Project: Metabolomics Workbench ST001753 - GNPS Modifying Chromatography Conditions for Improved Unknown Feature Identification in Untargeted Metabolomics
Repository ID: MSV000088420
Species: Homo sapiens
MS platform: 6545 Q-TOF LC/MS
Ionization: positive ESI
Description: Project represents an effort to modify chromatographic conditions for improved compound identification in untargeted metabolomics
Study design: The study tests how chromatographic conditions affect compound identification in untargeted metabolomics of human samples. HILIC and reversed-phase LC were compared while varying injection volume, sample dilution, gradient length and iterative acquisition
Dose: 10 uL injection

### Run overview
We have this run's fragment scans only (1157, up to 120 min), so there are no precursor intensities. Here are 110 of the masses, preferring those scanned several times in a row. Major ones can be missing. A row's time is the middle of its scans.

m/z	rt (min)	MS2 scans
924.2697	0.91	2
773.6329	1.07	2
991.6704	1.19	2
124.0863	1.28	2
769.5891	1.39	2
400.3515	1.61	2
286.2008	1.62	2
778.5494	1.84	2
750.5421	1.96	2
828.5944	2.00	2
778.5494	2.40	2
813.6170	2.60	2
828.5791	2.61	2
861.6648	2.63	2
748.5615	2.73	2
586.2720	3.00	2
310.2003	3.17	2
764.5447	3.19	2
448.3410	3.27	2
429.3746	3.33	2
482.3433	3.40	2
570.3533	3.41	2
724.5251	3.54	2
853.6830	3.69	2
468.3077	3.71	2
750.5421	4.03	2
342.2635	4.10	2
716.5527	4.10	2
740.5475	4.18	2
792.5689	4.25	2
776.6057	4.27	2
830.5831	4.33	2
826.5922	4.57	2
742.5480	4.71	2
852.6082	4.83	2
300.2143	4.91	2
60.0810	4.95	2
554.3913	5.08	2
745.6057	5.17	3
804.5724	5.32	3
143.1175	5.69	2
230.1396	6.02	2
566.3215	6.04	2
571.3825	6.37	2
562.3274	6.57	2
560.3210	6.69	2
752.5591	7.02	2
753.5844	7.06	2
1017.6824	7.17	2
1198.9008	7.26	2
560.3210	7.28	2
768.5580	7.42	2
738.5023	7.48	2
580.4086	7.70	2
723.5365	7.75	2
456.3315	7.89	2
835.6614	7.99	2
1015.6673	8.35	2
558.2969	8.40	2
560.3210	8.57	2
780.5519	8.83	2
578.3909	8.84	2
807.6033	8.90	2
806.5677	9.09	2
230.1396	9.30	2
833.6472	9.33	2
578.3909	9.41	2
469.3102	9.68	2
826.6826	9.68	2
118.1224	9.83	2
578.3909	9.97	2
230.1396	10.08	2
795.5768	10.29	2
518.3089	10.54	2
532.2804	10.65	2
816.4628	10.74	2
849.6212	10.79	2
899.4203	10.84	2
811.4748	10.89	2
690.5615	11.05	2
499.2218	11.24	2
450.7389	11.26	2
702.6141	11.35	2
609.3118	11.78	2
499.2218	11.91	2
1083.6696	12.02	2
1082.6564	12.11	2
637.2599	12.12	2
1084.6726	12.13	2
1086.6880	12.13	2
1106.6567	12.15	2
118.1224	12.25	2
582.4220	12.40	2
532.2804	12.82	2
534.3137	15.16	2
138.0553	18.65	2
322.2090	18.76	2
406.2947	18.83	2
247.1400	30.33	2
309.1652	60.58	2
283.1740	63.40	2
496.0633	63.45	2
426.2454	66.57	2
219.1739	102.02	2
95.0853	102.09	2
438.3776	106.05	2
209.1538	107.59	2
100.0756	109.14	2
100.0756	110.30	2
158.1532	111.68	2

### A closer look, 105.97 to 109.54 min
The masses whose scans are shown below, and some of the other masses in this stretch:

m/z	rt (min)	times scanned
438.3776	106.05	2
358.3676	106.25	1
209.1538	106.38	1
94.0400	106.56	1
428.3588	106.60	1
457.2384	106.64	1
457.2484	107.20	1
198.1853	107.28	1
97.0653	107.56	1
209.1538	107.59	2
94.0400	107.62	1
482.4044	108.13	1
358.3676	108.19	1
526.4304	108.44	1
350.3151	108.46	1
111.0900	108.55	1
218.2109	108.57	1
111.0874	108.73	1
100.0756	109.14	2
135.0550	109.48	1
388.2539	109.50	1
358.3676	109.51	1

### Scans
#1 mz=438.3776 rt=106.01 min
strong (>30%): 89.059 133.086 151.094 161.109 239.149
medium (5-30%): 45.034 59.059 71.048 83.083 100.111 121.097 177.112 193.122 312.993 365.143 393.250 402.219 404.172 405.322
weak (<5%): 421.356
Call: Tentative composition C23H52NO6+. Confidence 0.75.
Peak assignments: 239.149 C10H23O6+ (loss of C13H29N); 193.122 C12H17O2+; 71.048 C4H7O+; 45.034 C2H5O+

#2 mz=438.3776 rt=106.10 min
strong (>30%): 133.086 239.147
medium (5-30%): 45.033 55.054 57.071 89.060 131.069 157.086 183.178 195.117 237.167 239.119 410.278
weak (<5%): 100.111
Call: Tentative composition C23H52NO6+. Confidence 0.62.
Chance of each structure for C23H48O6 [M+NH4]+: 2-[2-[2-[2-(2-tridecoxyethoxy)ethoxy]ethoxy]ethoxy]ethanol, CCCCCCCCCCCCCOCCOCCOCCOCCOCCO (0.39); something else (0.61)
Peak assignments: 157.086 C8H13O3+; 55.054 C4H7+; 45.033 C2H5O+

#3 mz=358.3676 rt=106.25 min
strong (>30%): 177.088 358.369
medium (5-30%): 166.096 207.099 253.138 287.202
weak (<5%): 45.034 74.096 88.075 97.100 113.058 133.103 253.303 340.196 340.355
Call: Tentative composition C22H48NO2+.

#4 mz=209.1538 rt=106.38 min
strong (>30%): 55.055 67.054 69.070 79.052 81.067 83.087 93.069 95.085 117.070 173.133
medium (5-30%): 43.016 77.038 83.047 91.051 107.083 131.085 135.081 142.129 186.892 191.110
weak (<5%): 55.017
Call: The ion is C13H21O2+. Confidence 1.00.
Peak assignments: 173.133 C13H17+ (loss of 2 H2O); 131.085 C10H11+; 95.085 C7H11+ (loss of C6H10O2); 93.069 C7H9+ (loss of C6H12O2); 77.038 C6H5+ (loss of C7H16O2); 69.070 C5H9+ (loss of C8H12O2); 67.054 C5H7+ (loss of C8H14O2); 55.055 C4H7+ (loss of C9H14O2); 55.017 C3H3O+ (loss of C10H18O)

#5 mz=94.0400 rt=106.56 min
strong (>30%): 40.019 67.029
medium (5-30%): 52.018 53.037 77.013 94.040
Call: Ion C4H4N3+, likely [M+H]+ of C4H3N3; structure open. Confidence 0.99.
Peak assignments: 94.040 C4H4N3+ (precursor); 77.013 C4HN2+ (loss of NH3); 67.029 C3H3N2+ (loss of HCN); 52.018 C3H2N+ (loss of CH2N2); 40.019 C2H2N+ (loss of C2H2N2)

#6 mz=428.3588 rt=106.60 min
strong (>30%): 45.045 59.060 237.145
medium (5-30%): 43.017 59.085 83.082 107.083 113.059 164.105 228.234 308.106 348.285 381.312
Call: By mass alone: 59.085 C4H11+, 59.060 C2H7N2+, 43.017 C2H3O+.

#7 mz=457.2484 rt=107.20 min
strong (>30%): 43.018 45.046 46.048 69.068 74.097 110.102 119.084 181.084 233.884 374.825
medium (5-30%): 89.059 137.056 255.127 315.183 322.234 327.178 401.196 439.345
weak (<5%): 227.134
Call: By mass alone: 89.059 C4H9O2+, 74.097 C4H12N+, 43.018 C2H3O+. Possible markers: 89.059 (polyethylene glycol unit).

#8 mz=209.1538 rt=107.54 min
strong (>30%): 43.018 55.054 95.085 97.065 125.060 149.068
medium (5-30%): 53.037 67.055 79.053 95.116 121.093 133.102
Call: The ion is C13H21O2+. Confidence 0.90.
Peak assignments: 125.060 C7H9O2+ (loss of C6H12); 97.065 C6H9O+ (loss of C7H12O); 95.085 C7H11+ (loss of C6H10O2); 79.053 C6H7+ (loss of C7H14O2); 67.055 C5H7+ (loss of C8H14O2); 55.054 C4H7+ (loss of C9H14O2); 43.018 C2H3O+ (loss of C11H18O)

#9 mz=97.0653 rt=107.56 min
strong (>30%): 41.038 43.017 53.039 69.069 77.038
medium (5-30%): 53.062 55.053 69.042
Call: Losses from the precursor: CO to 69.069. By mass alone: 69.069 C5H9+, 55.053 C4H7+, 53.039 C4H5+, 43.017 C2H3O+, 41.038 C3H5+.

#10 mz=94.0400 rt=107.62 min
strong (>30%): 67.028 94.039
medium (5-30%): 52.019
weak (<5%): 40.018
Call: Ion C4H4N3+, likely [M+H]+ of C4H3N3; structure open. Confidence 0.99.
Peak assignments: 94.039 C4H4N3+ (precursor); 67.028 C3H3N2+ (loss of HCN); 52.019 C3H2N+ (loss of CH2N2); 40.018 C2H2N+ (loss of C2H2N2)

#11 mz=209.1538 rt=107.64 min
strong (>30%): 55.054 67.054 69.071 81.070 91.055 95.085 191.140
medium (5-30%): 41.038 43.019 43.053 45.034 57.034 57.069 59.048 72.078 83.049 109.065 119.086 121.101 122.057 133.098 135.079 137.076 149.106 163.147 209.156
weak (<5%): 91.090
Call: The ion is C13H21O2+. Confidence 1.00.
Chance of each structure for C13H20O2 [M+H]+: CC(=O)C=CC12OC1(C)CCCC2(C)C (0.24); Carvyl propionate, C=C(C)C1CC=C(C)C(OC(=O)CC)C1 (0.05); CC1(C)OC1CCC1=CCCC(C=O)C1 (0.05); something else (0.66)
Peak assignments: 163.147 C12H19+ (loss of CH2O2); 135.079 C9H11O+ (loss of C4H10O); 121.101 C9H13+ (loss of C4H8O2); 119.086 C9H11+ (loss of C4H10O2); 109.065 C7H9O+ (loss of C6H12O); 95.085 C7H11+ (loss of C6H10O2); 91.055 C7H7+ (loss of C6H14O2); 83.049 C5H7O+ (loss of C8H14O); 81.070 C6H9+ (loss of C7H12O2); 67.054 C5H7+ (loss of C8H14O2); 57.069 C4H9+ (loss of C9H12O2); 57.034 C3H5O+ (loss of C10H16O); 55.054 C4H7+ (loss of C9H14O2); 45.034 C2H5O+ (loss of C11H16O); 43.053 C3H7+ (loss of C10H14O2); 43.019 C2H3O+ (loss of C11H18O); 41.038 C3H5+ (loss of C10H16O2)

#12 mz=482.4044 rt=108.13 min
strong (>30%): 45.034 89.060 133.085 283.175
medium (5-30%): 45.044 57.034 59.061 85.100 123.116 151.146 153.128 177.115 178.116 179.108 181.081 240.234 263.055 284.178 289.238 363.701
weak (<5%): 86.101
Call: Ion C25H56NO7+, likely [M+NH4]+ of C25H52O7; structure open. Confidence 0.79.
Chance of each structure for C25H52O7 [M+NH4]+: CCCCCCCCCCCCCOCCOCCOCCOCCOCCOCCO (0.12); CCCCCCCCCCCC(C)OCCOCCOCCOCCOCCOCCO (in silico) (0.07); something else (0.81)
Peak assignments: 283.175 C12H27O7+ (loss of C13H29N); 123.116 C9H15+; 85.100 C6H13+; 57.034 C3H5O+; 45.034 C2H5O+

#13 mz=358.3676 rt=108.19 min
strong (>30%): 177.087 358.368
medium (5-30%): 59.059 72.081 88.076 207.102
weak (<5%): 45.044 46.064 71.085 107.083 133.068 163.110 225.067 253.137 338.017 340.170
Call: By mass alone: 88.076 C4H10NO+, 72.081 C4H10N+, 71.085 C5H11+, 46.064 C2H8N+.

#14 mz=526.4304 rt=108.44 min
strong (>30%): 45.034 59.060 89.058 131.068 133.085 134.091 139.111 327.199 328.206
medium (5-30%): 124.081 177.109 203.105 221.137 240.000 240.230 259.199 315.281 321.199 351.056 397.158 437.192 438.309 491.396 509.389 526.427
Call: Tentative composition C27H60NO8+. This spectrum alone may not be enough to confirm it.

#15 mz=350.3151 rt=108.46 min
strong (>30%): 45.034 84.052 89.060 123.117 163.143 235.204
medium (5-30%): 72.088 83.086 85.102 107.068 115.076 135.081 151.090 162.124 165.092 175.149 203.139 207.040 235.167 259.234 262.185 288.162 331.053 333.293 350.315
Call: By mass alone: 123.117 C9H15+, 89.060 C4H9O2+, 83.086 C6H11+, 45.034 C2H5O+. Possible markers: 89.060 (polyethylene glycol unit).

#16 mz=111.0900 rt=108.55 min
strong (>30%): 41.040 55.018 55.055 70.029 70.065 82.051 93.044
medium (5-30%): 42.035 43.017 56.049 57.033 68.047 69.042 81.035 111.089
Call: Losses from the precursor: C3H6 to 69.042. By mass alone: 70.065 C4H8N+, 56.049 C3H6N+, 55.055 C4H7+. Possible markers: 70.065 (proline immonium).

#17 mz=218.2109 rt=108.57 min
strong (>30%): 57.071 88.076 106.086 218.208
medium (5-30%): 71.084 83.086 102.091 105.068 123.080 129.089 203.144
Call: By mass alone: 106.086 C4H12NO2+, 102.091 C5H12NO+.

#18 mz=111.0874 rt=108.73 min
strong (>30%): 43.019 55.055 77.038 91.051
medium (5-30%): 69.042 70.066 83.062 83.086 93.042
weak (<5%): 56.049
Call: No confident match or formula.

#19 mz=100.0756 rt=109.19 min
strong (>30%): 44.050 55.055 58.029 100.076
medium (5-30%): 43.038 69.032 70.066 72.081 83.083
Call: Ion C5H10NO+, likely [M+H]+ of C5H9NO; structure open. Confidence 0.98.
Peak assignments: 100.076 C5H10NO+ (precursor); 72.081 C4H10N+ (loss of CO); 69.032 C4H5O+ (loss of CH5N); 58.029 C2H4NO+ (loss of C3H6); 55.055 C4H7+ (loss of CH3NO); 44.050 C2H6N+ (loss of C3H4O)

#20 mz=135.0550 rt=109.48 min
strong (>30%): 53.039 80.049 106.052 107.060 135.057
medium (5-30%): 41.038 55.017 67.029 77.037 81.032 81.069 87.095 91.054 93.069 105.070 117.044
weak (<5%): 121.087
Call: Ion C7H7N2O+, likely [M+H]+ of C7H6N2O; structure open. Confidence 0.80.
Peak assignments: 117.044 C7H5N2+ (loss of H2O); 107.060 C6H7N2+ (loss of CO); 106.052 C6H6N2+•; 80.049 C5H6N+ (loss of C2HNO); 67.029 C3H3N2+ (loss of C4H4O); 55.017 C3H3O+ (loss of C4H4N2); 53.039 C4H5+ (loss of C3H2N2O); 41.038 C3H5+ (loss of C4H2N2O)

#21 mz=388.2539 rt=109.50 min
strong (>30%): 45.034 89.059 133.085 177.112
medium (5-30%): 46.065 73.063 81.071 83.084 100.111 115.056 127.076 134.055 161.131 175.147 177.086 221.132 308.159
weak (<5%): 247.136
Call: [M+NH4]+ of C16H34O9; probably Octaethylene glycol, OCCOCCOCCOCCOCCOCCOCCOCCO or a near isomer. Confidence 0.88.
Chance of each structure for C16H34O9 [M+NH4]+: Octaethylene glycol, OCCOCCOCCOCCOCCOCCOCCOCCO (0.41); something else (0.59)
Peak assignments: 177.112 C8H17O4+; 175.147 C13H19+; 133.085 C6H13O3+; 127.076 C7H11O2+; 89.059 C4H9O2+; 83.084 C6H11+; 45.034 C2H5O+

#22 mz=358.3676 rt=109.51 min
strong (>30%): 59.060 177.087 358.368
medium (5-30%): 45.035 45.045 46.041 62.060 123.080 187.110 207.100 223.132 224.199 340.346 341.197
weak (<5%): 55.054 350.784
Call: By mass alone: 62.060 C2H8NO+, 59.060 C2H7N2+.

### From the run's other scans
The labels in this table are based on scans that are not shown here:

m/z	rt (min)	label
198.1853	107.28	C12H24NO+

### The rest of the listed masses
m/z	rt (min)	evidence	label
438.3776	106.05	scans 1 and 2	tentatively C23H52NO6+
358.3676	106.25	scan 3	tentatively C22H48NO2+
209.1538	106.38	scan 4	C13H21O2+
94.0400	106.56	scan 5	probably C4H3N3 [M+H]+
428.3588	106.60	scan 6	unknown
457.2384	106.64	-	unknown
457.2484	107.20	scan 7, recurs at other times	unknown (perhaps background, or a peak's tail)
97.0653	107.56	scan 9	unknown
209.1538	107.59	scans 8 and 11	C13H21O2+
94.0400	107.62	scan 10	probably C4H3N3 [M+H]+
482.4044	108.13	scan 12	probably C25H52O7 [M+NH4]+
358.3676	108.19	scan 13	unknown
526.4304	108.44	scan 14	tentatively C27H60NO8+
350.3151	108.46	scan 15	unknown
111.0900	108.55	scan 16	unknown
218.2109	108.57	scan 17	unknown
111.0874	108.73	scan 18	unknown
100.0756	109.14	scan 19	probably C5H9NO [M+H]+
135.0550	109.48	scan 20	probably C7H6N2O [M+H]+
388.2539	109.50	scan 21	likely Octaethylene glycol or an isomer, C16H34O9 [M+NH4]+, usually a lab contaminant
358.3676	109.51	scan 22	unknown